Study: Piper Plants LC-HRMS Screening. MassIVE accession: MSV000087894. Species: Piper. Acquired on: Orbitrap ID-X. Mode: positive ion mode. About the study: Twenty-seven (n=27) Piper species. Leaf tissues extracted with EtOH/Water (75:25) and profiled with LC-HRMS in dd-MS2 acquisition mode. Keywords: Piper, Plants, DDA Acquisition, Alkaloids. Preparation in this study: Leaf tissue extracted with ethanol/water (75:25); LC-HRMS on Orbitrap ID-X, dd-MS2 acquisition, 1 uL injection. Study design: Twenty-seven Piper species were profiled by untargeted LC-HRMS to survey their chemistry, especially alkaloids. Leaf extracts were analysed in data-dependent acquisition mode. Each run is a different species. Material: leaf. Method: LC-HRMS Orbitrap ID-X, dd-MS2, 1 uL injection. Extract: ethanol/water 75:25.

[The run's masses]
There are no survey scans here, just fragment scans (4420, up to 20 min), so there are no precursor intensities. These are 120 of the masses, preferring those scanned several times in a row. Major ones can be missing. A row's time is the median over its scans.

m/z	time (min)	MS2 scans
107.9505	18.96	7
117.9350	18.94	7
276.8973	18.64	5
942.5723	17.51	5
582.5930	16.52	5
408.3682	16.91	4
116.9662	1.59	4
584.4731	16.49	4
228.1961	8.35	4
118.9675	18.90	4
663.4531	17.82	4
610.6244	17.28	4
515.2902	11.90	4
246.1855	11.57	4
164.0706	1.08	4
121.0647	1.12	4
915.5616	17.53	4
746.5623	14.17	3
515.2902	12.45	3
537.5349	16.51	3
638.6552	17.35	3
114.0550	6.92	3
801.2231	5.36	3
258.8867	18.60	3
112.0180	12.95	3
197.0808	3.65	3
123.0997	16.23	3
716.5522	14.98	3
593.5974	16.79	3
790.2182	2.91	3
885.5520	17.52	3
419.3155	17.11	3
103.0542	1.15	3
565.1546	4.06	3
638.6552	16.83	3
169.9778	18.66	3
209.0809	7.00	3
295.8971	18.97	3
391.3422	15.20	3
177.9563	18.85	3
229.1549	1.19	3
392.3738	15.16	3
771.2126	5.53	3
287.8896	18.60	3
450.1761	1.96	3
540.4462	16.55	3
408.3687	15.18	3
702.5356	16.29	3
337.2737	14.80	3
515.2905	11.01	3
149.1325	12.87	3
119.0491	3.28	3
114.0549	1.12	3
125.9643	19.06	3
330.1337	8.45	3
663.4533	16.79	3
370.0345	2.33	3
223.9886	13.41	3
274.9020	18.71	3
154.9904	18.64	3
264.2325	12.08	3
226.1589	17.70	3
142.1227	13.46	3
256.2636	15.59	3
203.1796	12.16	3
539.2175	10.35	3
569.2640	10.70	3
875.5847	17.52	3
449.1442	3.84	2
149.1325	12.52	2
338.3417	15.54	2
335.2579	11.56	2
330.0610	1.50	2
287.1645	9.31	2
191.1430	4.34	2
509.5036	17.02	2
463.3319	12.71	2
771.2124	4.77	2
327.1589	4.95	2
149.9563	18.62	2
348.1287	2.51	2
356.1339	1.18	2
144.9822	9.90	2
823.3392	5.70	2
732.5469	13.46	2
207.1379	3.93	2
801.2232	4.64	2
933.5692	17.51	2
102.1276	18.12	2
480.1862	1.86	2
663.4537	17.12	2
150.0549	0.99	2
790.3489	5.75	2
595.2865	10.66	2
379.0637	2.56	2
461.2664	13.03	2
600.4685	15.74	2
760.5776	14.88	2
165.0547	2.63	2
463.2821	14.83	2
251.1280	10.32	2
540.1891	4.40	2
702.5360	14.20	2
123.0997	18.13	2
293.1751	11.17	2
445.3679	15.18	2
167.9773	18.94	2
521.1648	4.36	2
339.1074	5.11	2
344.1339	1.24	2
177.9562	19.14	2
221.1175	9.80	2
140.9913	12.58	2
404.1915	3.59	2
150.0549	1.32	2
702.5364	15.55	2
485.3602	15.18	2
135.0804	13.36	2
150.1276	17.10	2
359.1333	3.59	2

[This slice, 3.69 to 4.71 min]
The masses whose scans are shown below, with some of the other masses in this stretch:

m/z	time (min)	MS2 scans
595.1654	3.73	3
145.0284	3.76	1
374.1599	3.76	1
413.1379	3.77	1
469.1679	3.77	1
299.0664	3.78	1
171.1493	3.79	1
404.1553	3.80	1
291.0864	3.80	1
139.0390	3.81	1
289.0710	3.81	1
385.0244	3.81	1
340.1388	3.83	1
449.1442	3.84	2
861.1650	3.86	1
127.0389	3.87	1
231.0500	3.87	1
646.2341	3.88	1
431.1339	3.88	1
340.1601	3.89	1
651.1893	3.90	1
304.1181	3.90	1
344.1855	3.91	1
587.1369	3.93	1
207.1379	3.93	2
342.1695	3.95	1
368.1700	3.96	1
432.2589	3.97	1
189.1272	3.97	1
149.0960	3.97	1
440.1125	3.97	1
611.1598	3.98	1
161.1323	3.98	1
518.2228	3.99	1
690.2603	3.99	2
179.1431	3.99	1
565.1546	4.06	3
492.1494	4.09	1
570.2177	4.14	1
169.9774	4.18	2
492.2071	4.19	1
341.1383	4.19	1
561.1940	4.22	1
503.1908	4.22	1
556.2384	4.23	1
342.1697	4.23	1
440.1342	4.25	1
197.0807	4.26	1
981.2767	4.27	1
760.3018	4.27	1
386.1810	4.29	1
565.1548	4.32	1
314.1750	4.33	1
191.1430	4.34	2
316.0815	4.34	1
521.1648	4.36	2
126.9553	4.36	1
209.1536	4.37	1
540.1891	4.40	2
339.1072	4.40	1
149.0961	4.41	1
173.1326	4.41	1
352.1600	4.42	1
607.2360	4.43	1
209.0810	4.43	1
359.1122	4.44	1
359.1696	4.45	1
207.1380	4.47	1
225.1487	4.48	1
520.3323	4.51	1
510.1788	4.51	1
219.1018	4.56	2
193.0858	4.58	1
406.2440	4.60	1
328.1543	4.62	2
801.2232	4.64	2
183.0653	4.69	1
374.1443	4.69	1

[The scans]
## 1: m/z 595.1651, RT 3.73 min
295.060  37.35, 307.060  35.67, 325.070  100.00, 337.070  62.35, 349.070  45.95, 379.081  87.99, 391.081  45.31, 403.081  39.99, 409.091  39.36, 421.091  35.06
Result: [M+H]+ of Vicenin 2 (C27H30O15); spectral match. Oc1c(C2OC(CO)C(O)C(O)C2O)c(O)c2c(=O)cc(-c3ccc(O)cc3)oc2c1C1OC(CO)C(O)C(O)C1O.
Peak formulas, by exact mass:
m/z 295.060 C17H11O5+
m/z 307.060 C18H11O5+
m/z 325.070 C18H13O6+
m/z 337.070 C19H13O6+

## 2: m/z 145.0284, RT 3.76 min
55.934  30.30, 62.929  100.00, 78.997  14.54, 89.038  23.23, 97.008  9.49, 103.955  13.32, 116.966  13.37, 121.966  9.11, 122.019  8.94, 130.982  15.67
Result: Best ion formula, uncertain: C9H5O2+. Much of the strong signal is not assigned to this ion.

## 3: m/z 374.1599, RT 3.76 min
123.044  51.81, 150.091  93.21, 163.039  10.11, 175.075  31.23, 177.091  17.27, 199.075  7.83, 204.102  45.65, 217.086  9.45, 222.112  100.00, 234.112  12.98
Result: Likely formula C20H23NO6 ([M+H]+, ion C20H24NO6+). Estimated probability 0.98. Likely class: Flavonoids.
Structure candidates for C20H23NO6 [M+H]+, most likely first:
Oc1ccc(C2Oc3cc(O)c(C4CCCCN4)c(O)c3CC2O)cc1O (in silico), p=8%
Oc1ccc(C2Oc3c(c(O)cc(O)c3C3CCCCN3)CC2O)cc1O (in silico), p=4%
something else, p=88%
Peak formulas, by exact mass:
m/z 123.044 C7H7O2+
m/z 150.091 C9H12NO+
m/z 163.039 C9H7O3+
m/z 175.075 C11H11O2+ (loss of C9H13NO4)
m/z 177.091 C11H13O2+ (loss of C9H11NO4)
m/z 199.075 C13H11O2+ (loss of C7H13NO4)
m/z 204.102 C12H14NO2+ (loss of C8H10O4)
m/z 217.086 C13H13O3+ (loss of C7H11NO3)
m/z 222.112 C12H16NO3+ (loss of C8H8O3)
m/z 234.112 C13H16NO3+ (loss of C7H8O3)

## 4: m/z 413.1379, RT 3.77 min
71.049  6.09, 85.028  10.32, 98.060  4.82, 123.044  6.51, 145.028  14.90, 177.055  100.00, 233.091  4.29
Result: Small ions: 123.044 C7H7O2+, 85.028 C4H5O2+, 71.049 C4H7O+. Formula: undetermined. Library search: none.

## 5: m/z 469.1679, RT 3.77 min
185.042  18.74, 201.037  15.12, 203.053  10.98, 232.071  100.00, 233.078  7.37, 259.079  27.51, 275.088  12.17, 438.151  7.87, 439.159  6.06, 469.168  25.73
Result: Tentatively COc1cc(C=CCO)cc(OC)c1OC(CO)COC1OC(CO)C(O)C(O)C1O or a related isomer (C20H30O11, [M+Na]+). Estimated probability 0.65.
Peak formulas, by exact mass:
m/z 185.042 C6H10NaO5+
m/z 201.037 C6H10NaO6+
m/z 203.053 C6H12NaO6+
m/z 232.071 C11H13NaO4+•
m/z 233.078 C11H14NaO4+
m/z 259.079 C9H16NaO7+
m/z 275.088 C13H16NaO5+ (loss of C7H14O6)
m/z 469.168 C20H30NaO11+ (precursor)

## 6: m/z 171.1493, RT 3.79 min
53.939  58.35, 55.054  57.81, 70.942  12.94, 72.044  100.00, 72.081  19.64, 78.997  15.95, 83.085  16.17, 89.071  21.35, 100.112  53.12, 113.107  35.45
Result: Likely formula C9H18N2O ([M+H]+, ion C9H19N2O+). Estimated probability 0.85.
Peak formulas, by exact mass:
m/z 55.054 C4H7+ (loss of C5H12N2O)
m/z 72.044 C3H6NO+ (loss of C6H13N)
m/z 72.081 C4H10N+ (loss of C5H9NO)
m/z 83.085 C6H11+ (loss of C3H8N2O)
m/z 89.071 C3H9N2O+ (loss of C6H10)
m/z 100.112 C6H14N+ (loss of C3H5NO)
m/z 113.107 C6H13N2+ (loss of C3H6O)

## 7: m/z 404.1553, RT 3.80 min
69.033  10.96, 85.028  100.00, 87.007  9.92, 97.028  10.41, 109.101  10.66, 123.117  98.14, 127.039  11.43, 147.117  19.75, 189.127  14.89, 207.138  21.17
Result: Best ion formula, uncertain: C17H26NO10+. Estimated probability 0.68.
Peak formulas, by exact mass:
m/z 69.033 C4H5O+
m/z 85.028 C4H5O2+
m/z 87.007 C3H3O3+
m/z 97.028 C5H5O2+
m/z 109.101 C8H13+
m/z 123.117 C9H15+
m/z 127.039 C6H7O3+
m/z 147.117 C11H15+
m/z 189.127 C13H17O+
m/z 207.138 C13H19O2+ (loss of C4H7NO8)

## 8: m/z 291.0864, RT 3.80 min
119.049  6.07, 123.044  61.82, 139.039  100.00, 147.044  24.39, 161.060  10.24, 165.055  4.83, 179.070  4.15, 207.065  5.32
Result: epicatechin, C15H14O6, [M+H]+, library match (level 2). SMILES Oc1cc(O)c2c(c1)OC(c1ccc(O)c(O)c1)C(O)C2 The isomer 3`,4,4`,5,7-Pentahydroxyflavan (Oc1cc(O)c2c(c1)OC(c1ccc(O)c(O)c1)CC2O) fits about as well.
Peak formulas, by exact mass:
m/z 119.049 C8H7O+ (loss of C7H8O5)
m/z 123.044 C7H7O2+ (loss of C8H8O4)
m/z 139.039 C7H7O3+ (loss of C8H8O3)
m/z 147.044 C9H7O2+ (loss of C6H8O4)
m/z 161.060 C10H9O2+ (loss of C5H6O4)
m/z 165.055 C9H9O3+ (loss of C6H6O3)
m/z 179.070 C10H11O3+ (loss of C5H4O3)
m/z 207.065 C11H11O4+ (loss of C4H4O2)

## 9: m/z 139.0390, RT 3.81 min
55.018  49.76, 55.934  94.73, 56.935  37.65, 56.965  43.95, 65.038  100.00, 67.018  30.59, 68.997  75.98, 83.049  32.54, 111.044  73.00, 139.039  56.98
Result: Likely formula C7H6O3 ([M+H]+, ion C7H7O3+). Estimated probability 0.82.
Structure candidates for C7H6O3 [M+H]+, most likely first:
3,6-dihydroxycyclohepta-2,4,6-trien-1-one, O=c1cc(O)ccc(O)c1, p=13%
6-methyl-4-oxopyran-2-carbaldehyde, Cc1cc(=O)cc(C=O)o1, p=10%
2-ethenyl-3-hydroxypyran-4-one, C=Cc1occc(=O)c1O, p=6%
3-ethenyl-4-hydroxypyran-2-one, C=Cc1c(O)ccoc1=O, p=4%
something else, p=67%
Peak formulas, by exact mass:
m/z 55.018 C3H3O+ (loss of C4H4O2)
m/z 65.038 C5H5+ (loss of C2H2O3)
m/z 67.018 C4H3O+ (loss of C3H4O2)
m/z 68.997 C3HO2+ (loss of C4H6O)
m/z 83.049 C5H7O+ (loss of C2O2)
m/z 111.044 C6H7O2+ (loss of CO)
m/z 139.039 C7H7O3+ (precursor)

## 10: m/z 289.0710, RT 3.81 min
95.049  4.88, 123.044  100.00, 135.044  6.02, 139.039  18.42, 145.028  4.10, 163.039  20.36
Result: Level 3: related to the [M+H]+ ion of 3`,4,4`,5,7-Pentahydroxyflavan, Oc1cc(O)c2c(c1)OC(c1ccc(O)c(O)c1)CC2O, with -H2 (-2.0157 Da). So [M+H]+ of C15H12O6. Most simply two fewer hydrogens (one more ring or double bond), position undetermined. Treat the relationship as a lead only.
Peak formulas, by exact mass:
m/z 95.049 C6H7O+ (loss of C9H6O5)
m/z 123.044 C7H7O2+ (loss of C8H6O4)
m/z 135.044 C8H7O2+ (loss of C7H6O4)
m/z 139.039 C7H7O3+ (loss of C8H6O3)
m/z 145.028 C9H5O2+ (loss of C6H8O4)
m/z 163.039 C9H7O3+ (loss of C6H6O3)

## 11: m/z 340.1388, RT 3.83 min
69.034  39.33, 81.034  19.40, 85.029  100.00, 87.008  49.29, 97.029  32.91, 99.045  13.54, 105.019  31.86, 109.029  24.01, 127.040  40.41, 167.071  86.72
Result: Best ion formula, uncertain: C16H22NO7+. Estimated probability 0.74.
Peak formulas, by exact mass:
m/z 69.034 C4H5O+
m/z 81.034 C5H5O+
m/z 85.029 C4H5O2+
m/z 87.008 C3H3O3+
m/z 97.029 C5H5O2+
m/z 99.045 C5H7O2+
m/z 105.019 C3H5O4+
m/z 109.029 C6H5O2+
m/z 127.040 C6H7O3+

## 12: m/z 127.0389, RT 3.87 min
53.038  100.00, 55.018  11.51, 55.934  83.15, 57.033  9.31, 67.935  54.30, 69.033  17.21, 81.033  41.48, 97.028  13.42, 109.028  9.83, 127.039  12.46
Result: Ion formula C6H7O3+; adduct and structure open. May be an in-source fragment. Estimated probability 0.99.
Peak formulas, by exact mass:
m/z 53.038 C4H5+ (loss of C2H2O3)
m/z 55.018 C3H3O+ (loss of C3H4O2)
m/z 57.033 C3H5O+ (loss of C3H2O2)
m/z 69.033 C4H5O+ (loss of C2H2O2)
m/z 81.033 C5H5O+ (loss of CH2O2)
m/z 97.028 C5H5O2+ (loss of CH2O)
m/z 109.028 C6H5O2+ (loss of H2O)
m/z 127.039 C6H7O3+ (precursor)

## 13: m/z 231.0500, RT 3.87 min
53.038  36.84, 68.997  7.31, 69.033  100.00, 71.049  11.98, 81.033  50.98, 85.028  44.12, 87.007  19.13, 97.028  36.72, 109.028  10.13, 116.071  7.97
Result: Ion formula C9H11O7+; adduct and structure open. Estimated probability 0.99.
Peak formulas, by exact mass:
m/z 53.038 C4H5+ (loss of C5H6O7)
m/z 68.997 C3HO2+ (loss of C6H10O5)
m/z 69.033 C4H5O+ (loss of C5H6O6)
m/z 71.049 C4H7O+ (loss of C5H4O6)
m/z 81.033 C5H5O+ (loss of C4H6O6)
m/z 85.028 C4H5O2+ (loss of C5H6O5)
m/z 87.007 C3H3O3+ (loss of C6H8O4)
m/z 97.028 C5H5O2+ (loss of C4H6O5)
m/z 109.028 C6H5O2+ (loss of C3H6O5)

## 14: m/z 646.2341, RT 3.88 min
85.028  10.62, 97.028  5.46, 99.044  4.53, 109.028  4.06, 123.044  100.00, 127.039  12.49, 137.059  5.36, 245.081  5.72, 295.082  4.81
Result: Likely formula C28H36O16 ([M+NH4]+, ion C28H40NO16+). Estimated probability 0.98. Likely class: Organooxygen compounds.
Peak formulas, by exact mass:
m/z 85.028 C4H5O2+
m/z 97.028 C5H5O2+
m/z 99.044 C5H7O2+
m/z 109.028 C6H5O2+
m/z 123.044 C7H7O2+
m/z 127.039 C6H7O3+
m/z 137.059 C8H9O2+
m/z 245.081 C14H13O4+

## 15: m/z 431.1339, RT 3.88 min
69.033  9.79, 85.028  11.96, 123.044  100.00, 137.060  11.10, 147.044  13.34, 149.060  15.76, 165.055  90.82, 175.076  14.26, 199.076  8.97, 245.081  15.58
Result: Likely formula C22H22O9 ([M+H]+, ion C22H23O9+). Estimated probability 0.82.
Peak formulas, by exact mass:
m/z 69.033 C4H5O+
m/z 85.028 C4H5O2+
m/z 123.044 C7H7O2+
m/z 137.060 C8H9O2+
m/z 147.044 C9H7O2+
m/z 149.060 C9H9O2+
m/z 165.055 C9H9O3+
m/z 175.076 C11H11O2+
m/z 199.076 C13H11O2+
m/z 245.081 C14H13O4+ (loss of C8H10O5)

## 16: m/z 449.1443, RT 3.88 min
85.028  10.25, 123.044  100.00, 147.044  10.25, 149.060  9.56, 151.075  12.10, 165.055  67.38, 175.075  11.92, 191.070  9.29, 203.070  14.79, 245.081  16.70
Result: Ion formula C22H25O10+; adduct and structure open. Estimated probability 0.92.
Peak formulas, by exact mass:
m/z 85.028 C4H5O2+
m/z 123.044 C7H7O2+
m/z 147.044 C9H7O2+
m/z 149.060 C9H9O2+
m/z 151.075 C9H11O2+
m/z 165.055 C9H9O3+
m/z 175.075 C11H11O2+
m/z 191.070 C11H11O3+
m/z 203.070 C12H11O3+
m/z 245.081 C14H13O4+

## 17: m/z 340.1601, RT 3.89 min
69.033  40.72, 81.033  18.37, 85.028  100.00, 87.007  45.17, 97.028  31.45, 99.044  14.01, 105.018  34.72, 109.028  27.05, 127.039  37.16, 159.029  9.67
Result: Likely formula C13H22O9 ([M+NH4]+, ion C13H26NO9+). Estimated probability 0.97.
Structure candidates for C13H22O9 [M+NH4]+, most likely first:
CCCCOC1OC(COC(=O)CC(=O)O)C(O)C(O)C1O (in silico), p=11%
CC(C)COC1OC(COC(=O)CC(=O)O)C(O)C(O)C1O (in silico), p=3%
something else, p=86%
Peak formulas, by exact mass:
m/z 69.033 C4H5O+
m/z 81.033 C5H5O+
m/z 85.028 C4H5O2+
m/z 87.007 C3H3O3+
m/z 97.028 C5H5O2+
m/z 99.044 C5H7O2+
m/z 105.018 C3H5O4+
m/z 109.028 C6H5O2+
m/z 127.039 C6H7O3+
m/z 159.029 C6H7O5+

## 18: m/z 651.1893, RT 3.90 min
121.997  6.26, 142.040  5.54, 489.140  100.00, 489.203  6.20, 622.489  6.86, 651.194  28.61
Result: Appears at about the same time as scan 14, and together they fit one molecule, C28H36O16, as [M+NH4]+ there and [M+Na]+ here. So this ion is probably C28H36NaO16+.

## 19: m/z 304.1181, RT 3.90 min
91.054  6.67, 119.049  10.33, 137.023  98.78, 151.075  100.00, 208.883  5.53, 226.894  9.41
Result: Ion formula C16H18NO5+; adduct and structure open. Estimated probability 0.96.
Peak formulas, by exact mass:
m/z 91.054 C7H7+
m/z 119.049 C8H7O+ (loss of C8H11NO4)
m/z 137.023 C7H5O3+ (loss of C9H13NO2)
m/z 151.075 C9H11O2+ (loss of C7H7NO3)

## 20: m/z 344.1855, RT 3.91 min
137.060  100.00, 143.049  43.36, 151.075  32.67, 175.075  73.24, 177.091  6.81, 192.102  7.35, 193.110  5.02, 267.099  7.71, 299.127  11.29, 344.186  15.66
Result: Ion formula C20H26NO4+; adduct and structure open. Estimated probability 1.00. Likely class: Isoquinolines and derivatives.
Peak formulas, by exact mass:
m/z 137.060 C8H9O2+
m/z 143.049 C10H7O+
m/z 151.075 C9H11O2+ (loss of C11H15NO2)
m/z 175.075 C11H11O2+ (loss of C9H15NO2)
m/z 177.091 C11H13O2+ (loss of C9H13NO2)
m/z 192.102 C11H14NO2+ (loss of C9H12O2)
m/z 299.127 C18H19O4+ (loss of C2H7N)
m/z 344.186 C20H26NO4+ (precursor)

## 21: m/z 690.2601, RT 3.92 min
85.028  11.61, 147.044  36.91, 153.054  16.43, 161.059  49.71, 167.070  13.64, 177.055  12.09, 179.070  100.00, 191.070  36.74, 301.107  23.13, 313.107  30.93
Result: Likely formula C30H40O17 ([M+NH4]+, ion C30H44NO17+). Estimated probability 0.96.
Peak formulas, by exact mass:
m/z 85.028 C4H5O2+
m/z 147.044 C9H7O2+
m/z 153.054 C8H9O3+
m/z 161.059 C10H9O2+
m/z 167.070 C9H11O3+
m/z 177.055 C10H9O3+
m/z 179.070 C10H11O3+
m/z 191.070 C11H11O3+
m/z 301.107 C17H17O5+
m/z 313.107 C18H17O5+

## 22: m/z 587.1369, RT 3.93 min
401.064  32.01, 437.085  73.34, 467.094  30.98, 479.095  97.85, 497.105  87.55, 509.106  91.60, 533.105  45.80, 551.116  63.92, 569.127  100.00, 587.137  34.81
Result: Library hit: Schaftoside; C26H28O14; [M+Na]+; O=c1cc(-c2ccc(O)cc2)oc2c(C3OCC(O)C(O)C3O)c(O)c(C3OC(CO)C(O)C(O)C3O)c(O)c12. The isomer Isoschaftoside (O=c1cc(-c2ccc(O)cc2)oc2c(C3OC(CO)C(O)C(O)C3O)c(O)c(C3OCC(O)C(O)C3O)c(O)c12) fits about as well.
Peak formulas, by exact mass:
m/z 401.064 C23H13O7+
m/z 467.094 C22H20NaO10+ (loss of C4H8O4)
m/z 569.127 C26H26NaO13+ (loss of H2O)
m/z 587.137 C26H28NaO14+ (precursor)

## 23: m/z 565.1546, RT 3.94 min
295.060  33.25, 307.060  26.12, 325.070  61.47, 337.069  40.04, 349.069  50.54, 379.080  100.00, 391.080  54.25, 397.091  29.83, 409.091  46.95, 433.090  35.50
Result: [M+H]+, C26H28O14, C1(O)C(c2c(O)c(C3OC(CO)C(O)C(O)C3O)c3oc(-c4ccc(O)cc4)cc(=O)c3c2O)OCC(O)C1O, Isoschaftoside [level 2].
Peak formulas, by exact mass:
m/z 295.060 C17H11O5+
m/z 307.060 C18H11O5+
m/z 325.070 C18H13O6+
m/z 337.069 C19H13O6+
m/z 397.091 C21H17O8+ (loss of C5H12O6)
m/z 433.090 C24H17O8+

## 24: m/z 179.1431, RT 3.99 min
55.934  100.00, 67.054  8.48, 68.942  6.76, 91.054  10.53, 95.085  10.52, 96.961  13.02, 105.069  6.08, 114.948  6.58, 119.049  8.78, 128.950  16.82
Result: Likely formula C12H18O ([M+H]+, ion C12H19O+). Much of the strong signal is not assigned to this ion.

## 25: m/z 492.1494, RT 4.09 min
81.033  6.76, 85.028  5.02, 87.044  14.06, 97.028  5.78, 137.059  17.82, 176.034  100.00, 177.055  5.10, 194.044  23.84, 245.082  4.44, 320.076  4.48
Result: Formula candidates: C23H26NO11+, score 0.73. Top candidate: [M+NH4]+ of C23H22O11. If C23H26NO11+: assigned product ions: 320.076 C15H14NO7+, 194.044 C9H8NO4+, 177.055 C10H9O3+, 176.034 C9H6NO3+, 137.059 C8H9O2+, 97.028 C5H5O2+, 87.044 C4H7O2+, 85.028 C4H5O2+, 81.033 C5H5O+. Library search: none.

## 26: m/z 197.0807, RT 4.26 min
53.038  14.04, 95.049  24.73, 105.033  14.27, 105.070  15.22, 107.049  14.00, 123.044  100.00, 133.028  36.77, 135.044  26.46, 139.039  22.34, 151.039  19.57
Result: Likely formula C10H12O4 ([M+H]+, ion C10H13O4+). Estimated probability 0.76.
Structure candidates for C10H12O4 [M+H]+, most likely first:
2',4',5'-Trihydroxybutyrophenone, CCCC(=O)c1cc(O)c(O)cc1O, p=8%
1-(2,4-dihydroxyphenyl)-2-ethoxyethanone, CCOCC(=O)c1ccc(O)cc1O, p=4%
something else, p=88%
Peak formulas, by exact mass:
m/z 53.038 C4H5+ (loss of C6H8O4)
m/z 95.049 C6H7O+ (loss of C4H6O3)
m/z 105.033 C7H5O+ (loss of C3H8O3)
m/z 105.070 C8H9+ (loss of C2H4O4)
m/z 107.049 C7H7O+ (loss of C3H6O3)
m/z 123.044 C7H7O2+ (loss of C3H6O2)
m/z 133.028 C8H5O2+
m/z 135.044 C8H7O2+ (loss of C2H6O2)
m/z 139.039 C7H7O3+ (loss of C3H6O)
m/z 151.039 C8H7O3+ (loss of C2H6O)

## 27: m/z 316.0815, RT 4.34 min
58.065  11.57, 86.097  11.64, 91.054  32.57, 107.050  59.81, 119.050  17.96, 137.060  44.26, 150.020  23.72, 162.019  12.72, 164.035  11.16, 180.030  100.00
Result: Small ions: 107.050 C7H7O+, 91.054 C7H7+, 86.097 C5H12N+, 58.065 C3H8N+. Commonly read as 91.054 (benzyl or tropylium), though other structures fit. Formula: undetermined. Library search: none.

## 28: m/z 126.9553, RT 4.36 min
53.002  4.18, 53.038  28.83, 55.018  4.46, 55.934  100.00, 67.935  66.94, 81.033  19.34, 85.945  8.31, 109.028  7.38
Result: Formula: undetermined. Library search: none.

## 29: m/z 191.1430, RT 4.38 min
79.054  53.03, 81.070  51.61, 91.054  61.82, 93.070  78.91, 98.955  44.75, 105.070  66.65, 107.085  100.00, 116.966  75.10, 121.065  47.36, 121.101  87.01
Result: Ion formula C13H19O+; adduct and structure open. Estimated probability 1.00.
Peak formulas, by exact mass:
m/z 79.054 C6H7+ (loss of C7H12O)
m/z 81.070 C6H9+ (loss of C7H10O)
m/z 91.054 C7H7+ (loss of C6H12O)
m/z 93.070 C7H9+ (loss of C6H10O)
m/z 105.070 C8H9+ (loss of C5H10O)
m/z 107.085 C8H11+ (loss of C5H8O)
m/z 121.065 C8H9O+ (loss of C5H10)
m/z 121.101 C9H13+ (loss of C4H6O)

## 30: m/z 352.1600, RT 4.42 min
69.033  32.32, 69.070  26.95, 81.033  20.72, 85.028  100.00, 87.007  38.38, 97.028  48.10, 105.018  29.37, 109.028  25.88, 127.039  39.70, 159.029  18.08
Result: Likely formula C14H22O9 ([M+NH4]+, ion C14H26NO9+). Estimated probability 0.95.
Structure candidates for C14H22O9 [M+NH4]+, most likely first:
CC(C)=CCOC1OC(COC(=O)CC(=O)O)C(O)C(O)C1O (in silico), p=10%
C=CC(C)(C)OC1OC(COC(=O)CC(=O)O)C(O)C(O)C1O (in silico), p=4%
something else, p=86%
Peak formulas, by exact mass:
m/z 69.033 C4H5O+
m/z 69.070 C5H9+
m/z 81.033 C5H5O+
m/z 85.028 C4H5O2+
m/z 87.007 C3H3O3+
m/z 97.028 C5H5O2+
m/z 105.018 C3H5O4+
m/z 109.028 C6H5O2+
m/z 127.039 C6H7O3+
m/z 159.029 C6H7O5+ (loss of C8H19NO4)

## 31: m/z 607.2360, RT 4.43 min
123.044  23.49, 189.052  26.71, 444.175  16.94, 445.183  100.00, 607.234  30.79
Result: Likely formula C28H40O13 ([M+Na]+, ion C28H40NaO13+). Estimated probability 0.93.
Structure candidates for C28H40O13 [M+Na]+, most likely first:
COc1cc(CC(CO)C(CO)Cc2cc(OC)c(OC3OC(CO)C(O)C(O)C3O)c(OC)c2)cc(OC)c1O, p=45%
COCC(Cc1cc(OC)c(O)c(OC)c1)C(COC1OC(CO)C(O)C(O)C1O)Cc1cc(O)c(O)c(OC)c1, p=4%
COc1cc(CC(CO)C(COC2OC(CO)C(O)C(O)C2O)Cc2cc(OC)c(O)c(OC)c2)cc(OC)c1O, p=3%
something else, p=48%
Peak formulas, by exact mass:
m/z 123.044 C7H7O2+
m/z 189.052 C9H10NaO3+
m/z 444.175 C22H29NaO8+•
m/z 445.183 C22H30NaO8+ (loss of C6H10O5)
m/z 607.234 C28H40NaO13+ (precursor)

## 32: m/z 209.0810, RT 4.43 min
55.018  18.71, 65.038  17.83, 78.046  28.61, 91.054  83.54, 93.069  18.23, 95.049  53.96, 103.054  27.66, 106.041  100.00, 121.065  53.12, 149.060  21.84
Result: Ion formula C11H13O4+; adduct and structure open. Estimated probability 1.00.
Peak formulas, by exact mass:
m/z 55.018 C3H3O+ (loss of C8H10O3)
m/z 65.038 C5H5+ (loss of C6H8O4)
m/z 78.046 C6H6+•
m/z 91.054 C7H7+ (loss of C4H6O4)
m/z 93.069 C7H9+ (loss of C4H4O4)
m/z 95.049 C6H7O+ (loss of C5H6O3)
m/z 103.054 C8H7+ (loss of C3H6O4)
m/z 106.041 C7H6O+•
m/z 121.065 C8H9O+ (loss of C3H4O3)
m/z 149.060 C9H9O2+ (loss of C2H4O2)

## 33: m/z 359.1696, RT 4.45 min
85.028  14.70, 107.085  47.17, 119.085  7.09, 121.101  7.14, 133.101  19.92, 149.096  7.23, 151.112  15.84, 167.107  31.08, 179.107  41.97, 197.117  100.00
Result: Likely formula C17H26O8 ([M+H]+, ion C17H27O8+). Estimated probability 0.98.
Peak formulas, by exact mass:
m/z 85.028 C4H5O2+
m/z 107.085 C8H11+
m/z 119.085 C9H11+
m/z 121.101 C9H13+
m/z 133.101 C10H13+
m/z 149.096 C10H13O+
m/z 151.112 C10H15O+
m/z 167.107 C10H15O2+ (loss of C7H12O6)
m/z 179.107 C11H15O2+ (loss of C6H12O6)
m/z 197.117 C11H17O3+ (loss of C6H10O5)

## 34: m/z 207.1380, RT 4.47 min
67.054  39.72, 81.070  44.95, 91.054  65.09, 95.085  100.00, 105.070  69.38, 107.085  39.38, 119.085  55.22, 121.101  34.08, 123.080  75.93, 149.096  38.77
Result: Ion formula C13H19O2+; adduct and structure open. Estimated probability 1.00.
Peak formulas, by exact mass:
m/z 67.054 C5H7+ (loss of C8H12O2)
m/z 81.070 C6H9+ (loss of C7H10O2)
m/z 91.054 C7H7+ (loss of C6H12O2)
m/z 95.085 C7H11+ (loss of C6H8O2)
m/z 105.070 C8H9+ (loss of C5H10O2)
m/z 107.085 C8H11+ (loss of C5H8O2)
m/z 119.085 C9H11+ (loss of C4H8O2)
m/z 121.101 C9H13+ (loss of C4H6O2)
m/z 123.080 C8H11O+ (loss of C5H8O)
m/z 149.096 C10H13O+ (loss of C3H6O)

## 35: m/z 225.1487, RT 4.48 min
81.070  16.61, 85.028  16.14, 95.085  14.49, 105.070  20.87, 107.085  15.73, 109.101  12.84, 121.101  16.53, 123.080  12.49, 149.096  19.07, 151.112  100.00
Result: Likely formula C13H20O3 ([M+H]+, ion C13H21O3+). Estimated probability 0.94.
Peak formulas, by exact mass:
m/z 81.070 C6H9+ (loss of C7H12O3)
m/z 85.028 C4H5O2+ (loss of C9H16O)
m/z 95.085 C7H11+ (loss of C6H10O3)
m/z 105.070 C8H9+ (loss of C5H12O3)
m/z 107.085 C8H11+ (loss of C5H10O3)
m/z 109.101 C8H13+ (loss of C5H8O3)
m/z 121.101 C9H13+ (loss of C4H8O3)
m/z 123.080 C8H11O+ (loss of C5H10O2)
m/z 149.096 C10H13O+ (loss of C3H8O2)
m/z 151.112 C10H15O+ (loss of C3H6O2)

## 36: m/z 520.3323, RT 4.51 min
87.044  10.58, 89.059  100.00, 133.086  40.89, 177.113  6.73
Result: Best structure, with high confidence: undecaethylene glycol, OCCOCCOCCOCCOCCOCCOCCOCCOCCOCCOCCO (C22H46O12, [M+NH4]+). Estimated probability 0.96.
Structure candidates for C22H46O12 [M+NH4]+, most likely first:
undecaethylene glycol, OCCOCCOCCOCCOCCOCCOCCOCCOCCOCCOCCO, p=96%
something else, p=4%
Peak formulas, by exact mass:
m/z 87.044 C4H7O2+
m/z 89.059 C4H9O2+ (*CCOCCO)
m/z 133.086 C6H13O3+ (*CCOCCOCCO)
m/z 177.113 C8H17O4+ (*CCOCCOCCOCCO)

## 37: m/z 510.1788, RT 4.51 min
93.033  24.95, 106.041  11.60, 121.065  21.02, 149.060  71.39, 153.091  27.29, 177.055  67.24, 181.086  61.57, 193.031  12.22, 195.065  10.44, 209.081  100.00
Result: Formula candidates: C24H32NO9S+, score 0.51; C18H33NNaO14+, score 0.31. If C24H32NO9S+: assigned ions: 209.081 C11H13O4+, 195.065 C10H11O4+, 193.031 C10H9O2S+, 181.086 C10H13O3+, 177.055 C10H9O3+, 153.091 C9H13O2+, 149.060 C9H9O2+, 121.065 C8H9O+, 93.033 C6H5O+. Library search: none.

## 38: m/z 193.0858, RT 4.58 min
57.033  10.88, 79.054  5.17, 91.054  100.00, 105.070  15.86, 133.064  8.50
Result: Ion formula C11H13O3+; adduct and structure open. Estimated probability 1.00.
Peak formulas, by exact mass:
m/z 57.033 C3H5O+ (loss of C8H8O2)
m/z 79.054 C6H7+ (loss of C5H6O3)
m/z 91.054 C7H7+ (loss of C4H6O3)
m/z 105.070 C8H9+ (loss of C3H4O3)
m/z 133.064 C9H9O+ (loss of C2H4O2)

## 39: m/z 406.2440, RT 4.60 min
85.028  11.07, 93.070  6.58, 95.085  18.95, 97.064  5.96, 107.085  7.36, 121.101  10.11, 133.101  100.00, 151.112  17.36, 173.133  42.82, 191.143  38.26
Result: Likely formula C19H32O8 ([M+NH4]+, ion C19H36NO8+). Estimated probability 0.95. Likely class: Prenol lipids.
Structure candidates for C19H32O8 [M+NH4]+, most likely first:
CC(=O)CCC1=C(C)C(OC2OC(CO)C(O)C(O)C2O)C(O)CC1(C)C, p=6%
Icariside B8, CC(=O)CCC1=C(C)C(O)C(OC2OC(CO)C(O)C(O)C2O)CC1(C)C, p=6%
CC(=O)CCC1C(C)=CC(OC2OC(CO)C(O)C(O)C2O)C(O)C1(C)C, p=3%
something else, p=85%
Peak formulas, by exact mass:
m/z 85.028 C4H5O2+
m/z 93.070 C7H9+
m/z 95.085 C7H11+
m/z 97.064 C6H9O+
m/z 107.085 C8H11+
m/z 121.101 C9H13+
m/z 133.101 C10H13+
m/z 151.112 C10H15O+
m/z 173.133 C13H17+
m/z 191.143 C13H19O+

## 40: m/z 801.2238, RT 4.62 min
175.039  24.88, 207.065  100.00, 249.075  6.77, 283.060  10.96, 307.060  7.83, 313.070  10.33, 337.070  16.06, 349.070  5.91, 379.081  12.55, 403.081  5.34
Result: Tentatively COc1cc(C=CC(=O)OC2C(c3c(O)c(C4OC(CO)C(O)C(O)C4O)c4oc(-c5ccc(O)cc5)cc(=O)c4c3O)OC(CO)C(O)C2O)cc(OC)c1O or a related isomer (C38H40O19, [M+H]+). Estimated probability 0.52. Likely class: Flavonoids.
Peak formulas, by exact mass:
m/z 175.039 C10H7O3+
m/z 207.065 C11H11O4+
m/z 249.075 C13H13O5+
m/z 283.060 C16H11O5+
m/z 307.060 C18H11O5+
m/z 313.070 C17H13O6+
m/z 337.070 C19H13O6+
m/z 349.070 C20H13O6+
m/z 379.081 C21H15O7+
m/z 403.081 C23H15O7+

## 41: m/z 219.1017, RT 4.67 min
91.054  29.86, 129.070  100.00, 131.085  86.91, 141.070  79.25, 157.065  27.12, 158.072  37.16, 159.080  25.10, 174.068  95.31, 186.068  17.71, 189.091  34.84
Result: Ion formula C13H15O3+; adduct and structure open. Estimated probability 1.00.
Peak formulas, by exact mass:
m/z 91.054 C7H7+ (loss of C6H8O3)
m/z 129.070 C10H9+ (loss of C3H6O3)
m/z 131.085 C10H11+ (loss of C3H4O3)
m/z 141.070 C11H9+ (loss of C2H6O3)
m/z 157.065 C11H9O+ (loss of C2H6O2)
m/z 158.072 C11H10O+•
m/z 159.080 C11H11O+ (loss of C2H4O2)
m/z 174.068 C11H10O2+•
m/z 186.068 C12H10O2+•
m/z 189.091 C12H13O2+ (loss of CH2O)

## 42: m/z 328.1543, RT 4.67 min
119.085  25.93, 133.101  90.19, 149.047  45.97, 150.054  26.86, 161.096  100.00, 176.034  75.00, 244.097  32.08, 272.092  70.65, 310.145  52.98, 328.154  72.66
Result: Likely formula C19H21NO4 ([M+H]+, ion C19H22NO4+). Estimated probability 0.78.
Peak formulas, by exact mass:
m/z 119.085 C9H11+
m/z 133.101 C10H13+ (loss of C9H9NO4)
m/z 149.047 C8H7NO2+•
m/z 150.054 C8H8NO2+ (loss of C11H14O2)
m/z 161.096 C11H13O+ (loss of C8H9NO3)
m/z 176.034 C9H6NO3+ (loss of C10H16O)
m/z 244.097 C14H14NO3+ (loss of C5H8O)
m/z 272.092 C15H14NO4+ (loss of C4H8)
m/z 310.145 C19H20NO3+ (loss of H2O)
m/z 328.154 C19H22NO4+ (precursor)

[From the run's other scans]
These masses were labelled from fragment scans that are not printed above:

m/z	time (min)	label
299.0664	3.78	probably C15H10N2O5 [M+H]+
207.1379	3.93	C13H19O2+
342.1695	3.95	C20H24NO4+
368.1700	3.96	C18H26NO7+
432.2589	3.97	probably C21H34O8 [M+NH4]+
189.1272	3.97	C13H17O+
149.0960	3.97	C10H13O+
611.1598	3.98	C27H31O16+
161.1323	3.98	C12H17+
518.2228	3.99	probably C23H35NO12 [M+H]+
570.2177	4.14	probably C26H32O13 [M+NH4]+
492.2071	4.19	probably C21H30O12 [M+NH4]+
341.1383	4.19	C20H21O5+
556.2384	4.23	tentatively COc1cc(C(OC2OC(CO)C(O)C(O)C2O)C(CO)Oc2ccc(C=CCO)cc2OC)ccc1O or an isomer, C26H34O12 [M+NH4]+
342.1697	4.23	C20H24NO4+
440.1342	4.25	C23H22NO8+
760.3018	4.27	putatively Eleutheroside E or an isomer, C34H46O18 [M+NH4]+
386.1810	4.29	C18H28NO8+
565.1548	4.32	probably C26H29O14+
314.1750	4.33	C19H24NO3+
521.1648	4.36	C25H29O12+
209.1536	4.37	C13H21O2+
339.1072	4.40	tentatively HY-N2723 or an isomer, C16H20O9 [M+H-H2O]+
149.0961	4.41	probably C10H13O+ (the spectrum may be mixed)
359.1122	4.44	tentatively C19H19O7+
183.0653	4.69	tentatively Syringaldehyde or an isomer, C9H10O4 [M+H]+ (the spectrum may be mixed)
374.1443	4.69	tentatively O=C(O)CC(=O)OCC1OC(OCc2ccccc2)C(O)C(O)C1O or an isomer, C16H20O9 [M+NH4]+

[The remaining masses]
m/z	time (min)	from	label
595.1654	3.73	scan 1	putatively Vicenin 2, C27H30O15 [M+H]+
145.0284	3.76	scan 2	tentatively C9H5O2+ (the spectrum may be mixed)
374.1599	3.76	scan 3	probably C20H23NO6 [M+H]+
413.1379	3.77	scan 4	unknown
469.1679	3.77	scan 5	tentatively COc1cc(C=CCO)cc(OC)c1OC(CO)COC1OC(CO)C(O)C(O)C1O or an isomer, C20H30O11 [M+Na]+
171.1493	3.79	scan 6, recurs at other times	probably C9H18N2O [M+H]+ (perhaps background, or a peak's tail)
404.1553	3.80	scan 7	tentatively C17H26NO10+
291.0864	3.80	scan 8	putatively epicatechin or an isomer, C15H14O6 [M+H]+
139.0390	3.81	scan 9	probably C7H6O3 [M+H]+
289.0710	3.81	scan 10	probably C15H12O6 [M+H]+
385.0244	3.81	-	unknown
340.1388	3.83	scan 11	tentatively C16H22NO7+
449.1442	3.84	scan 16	C22H25O10+
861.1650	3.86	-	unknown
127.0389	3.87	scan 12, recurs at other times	C6H7O3+ (perhaps background, or a peak's tail)
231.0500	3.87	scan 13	C9H11O7+
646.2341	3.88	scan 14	probably C28H36O16 [M+NH4]+
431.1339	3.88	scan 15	probably C22H22O9 [M+H]+
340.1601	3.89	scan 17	probably C13H22O9 [M+NH4]+
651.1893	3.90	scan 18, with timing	probably [M+Na]+ of the molecule that gives 646.2341 (C28H36O16)
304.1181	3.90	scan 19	C16H18NO5+
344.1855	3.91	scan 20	C20H26NO4+
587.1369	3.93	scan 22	putatively Schaftoside or an isomer, C26H28O14 [M+Na]+
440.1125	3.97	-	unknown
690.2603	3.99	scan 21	probably C30H40O17 [M+NH4]+
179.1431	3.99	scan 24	probably C12H18O [M+H]+ (the spectrum may be mixed)
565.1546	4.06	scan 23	putatively Isoschaftoside, C26H28O14 [M+H]+
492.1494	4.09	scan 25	unknown
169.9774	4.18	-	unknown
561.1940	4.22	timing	probably [M+Na]+ of the molecule that gives 556.2384 (C26H34O12)
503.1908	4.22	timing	probably [M+H-2H2O]+ of the molecule that gives 556.2384 (C26H34O12)
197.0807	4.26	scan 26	probably C10H12O4 [M+H]+
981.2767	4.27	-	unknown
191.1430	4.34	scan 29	C13H19O+
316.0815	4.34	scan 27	unknown
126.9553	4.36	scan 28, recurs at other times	unknown (perhaps background, or a peak's tail)
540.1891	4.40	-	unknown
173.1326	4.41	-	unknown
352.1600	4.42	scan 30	probably C14H22O9 [M+NH4]+
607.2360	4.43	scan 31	probably C28H40O13 [M+Na]+
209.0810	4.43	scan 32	C11H13O4+
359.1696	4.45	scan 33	probably C17H26O8 [M+H]+
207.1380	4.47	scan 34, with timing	probably [M+H-H2O]+ of the molecule that gives 225.1487 (C13H20O3)
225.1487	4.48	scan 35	probably C13H20O3 [M+H]+
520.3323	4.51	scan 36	undecaethylene glycol, C22H46O12 [M+NH4]+, usually a lab contaminant
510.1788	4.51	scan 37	unknown
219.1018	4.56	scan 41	C13H15O3+
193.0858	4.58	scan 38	C11H13O3+
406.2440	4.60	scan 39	probably C19H32O8 [M+NH4]+
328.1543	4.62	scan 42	probably C19H21NO4 [M+H]+
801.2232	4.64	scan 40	tentatively COc1cc(C=CC(=O)OC2C(c3c(O)c(C4OC(CO)C(O)C(O)C4O)c4oc(-c5ccc(O)cc5)cc(=O)c4c3O)OC(CO)C(O)C2O)cc(OC)c1O or an isomer, C38H40O19 [M+H]+

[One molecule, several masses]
- At 3.88 min, 2 masses probably come from one molecule, C28H36O16: 646.2341 [M+NH4]+ and 651.1893 [M+Na]+.
- At 4.23 min, 3 masses probably come from one molecule, tentatively COc1cc(C(OC2OC(CO)C(O)C(O)C2O)C(CO)Oc2ccc(C=CCO)cc2OC)ccc1O or an isomer (C26H34O12): 556.2384 [M+NH4]+, 561.1940 [M+Na]+ and 503.1908 [M+H-2H2O]+.
- At 4.48 min, 2 masses probably come from one molecule, C13H20O3: 225.1487 [M+H]+ and 207.1380 [M+H-H2O]+.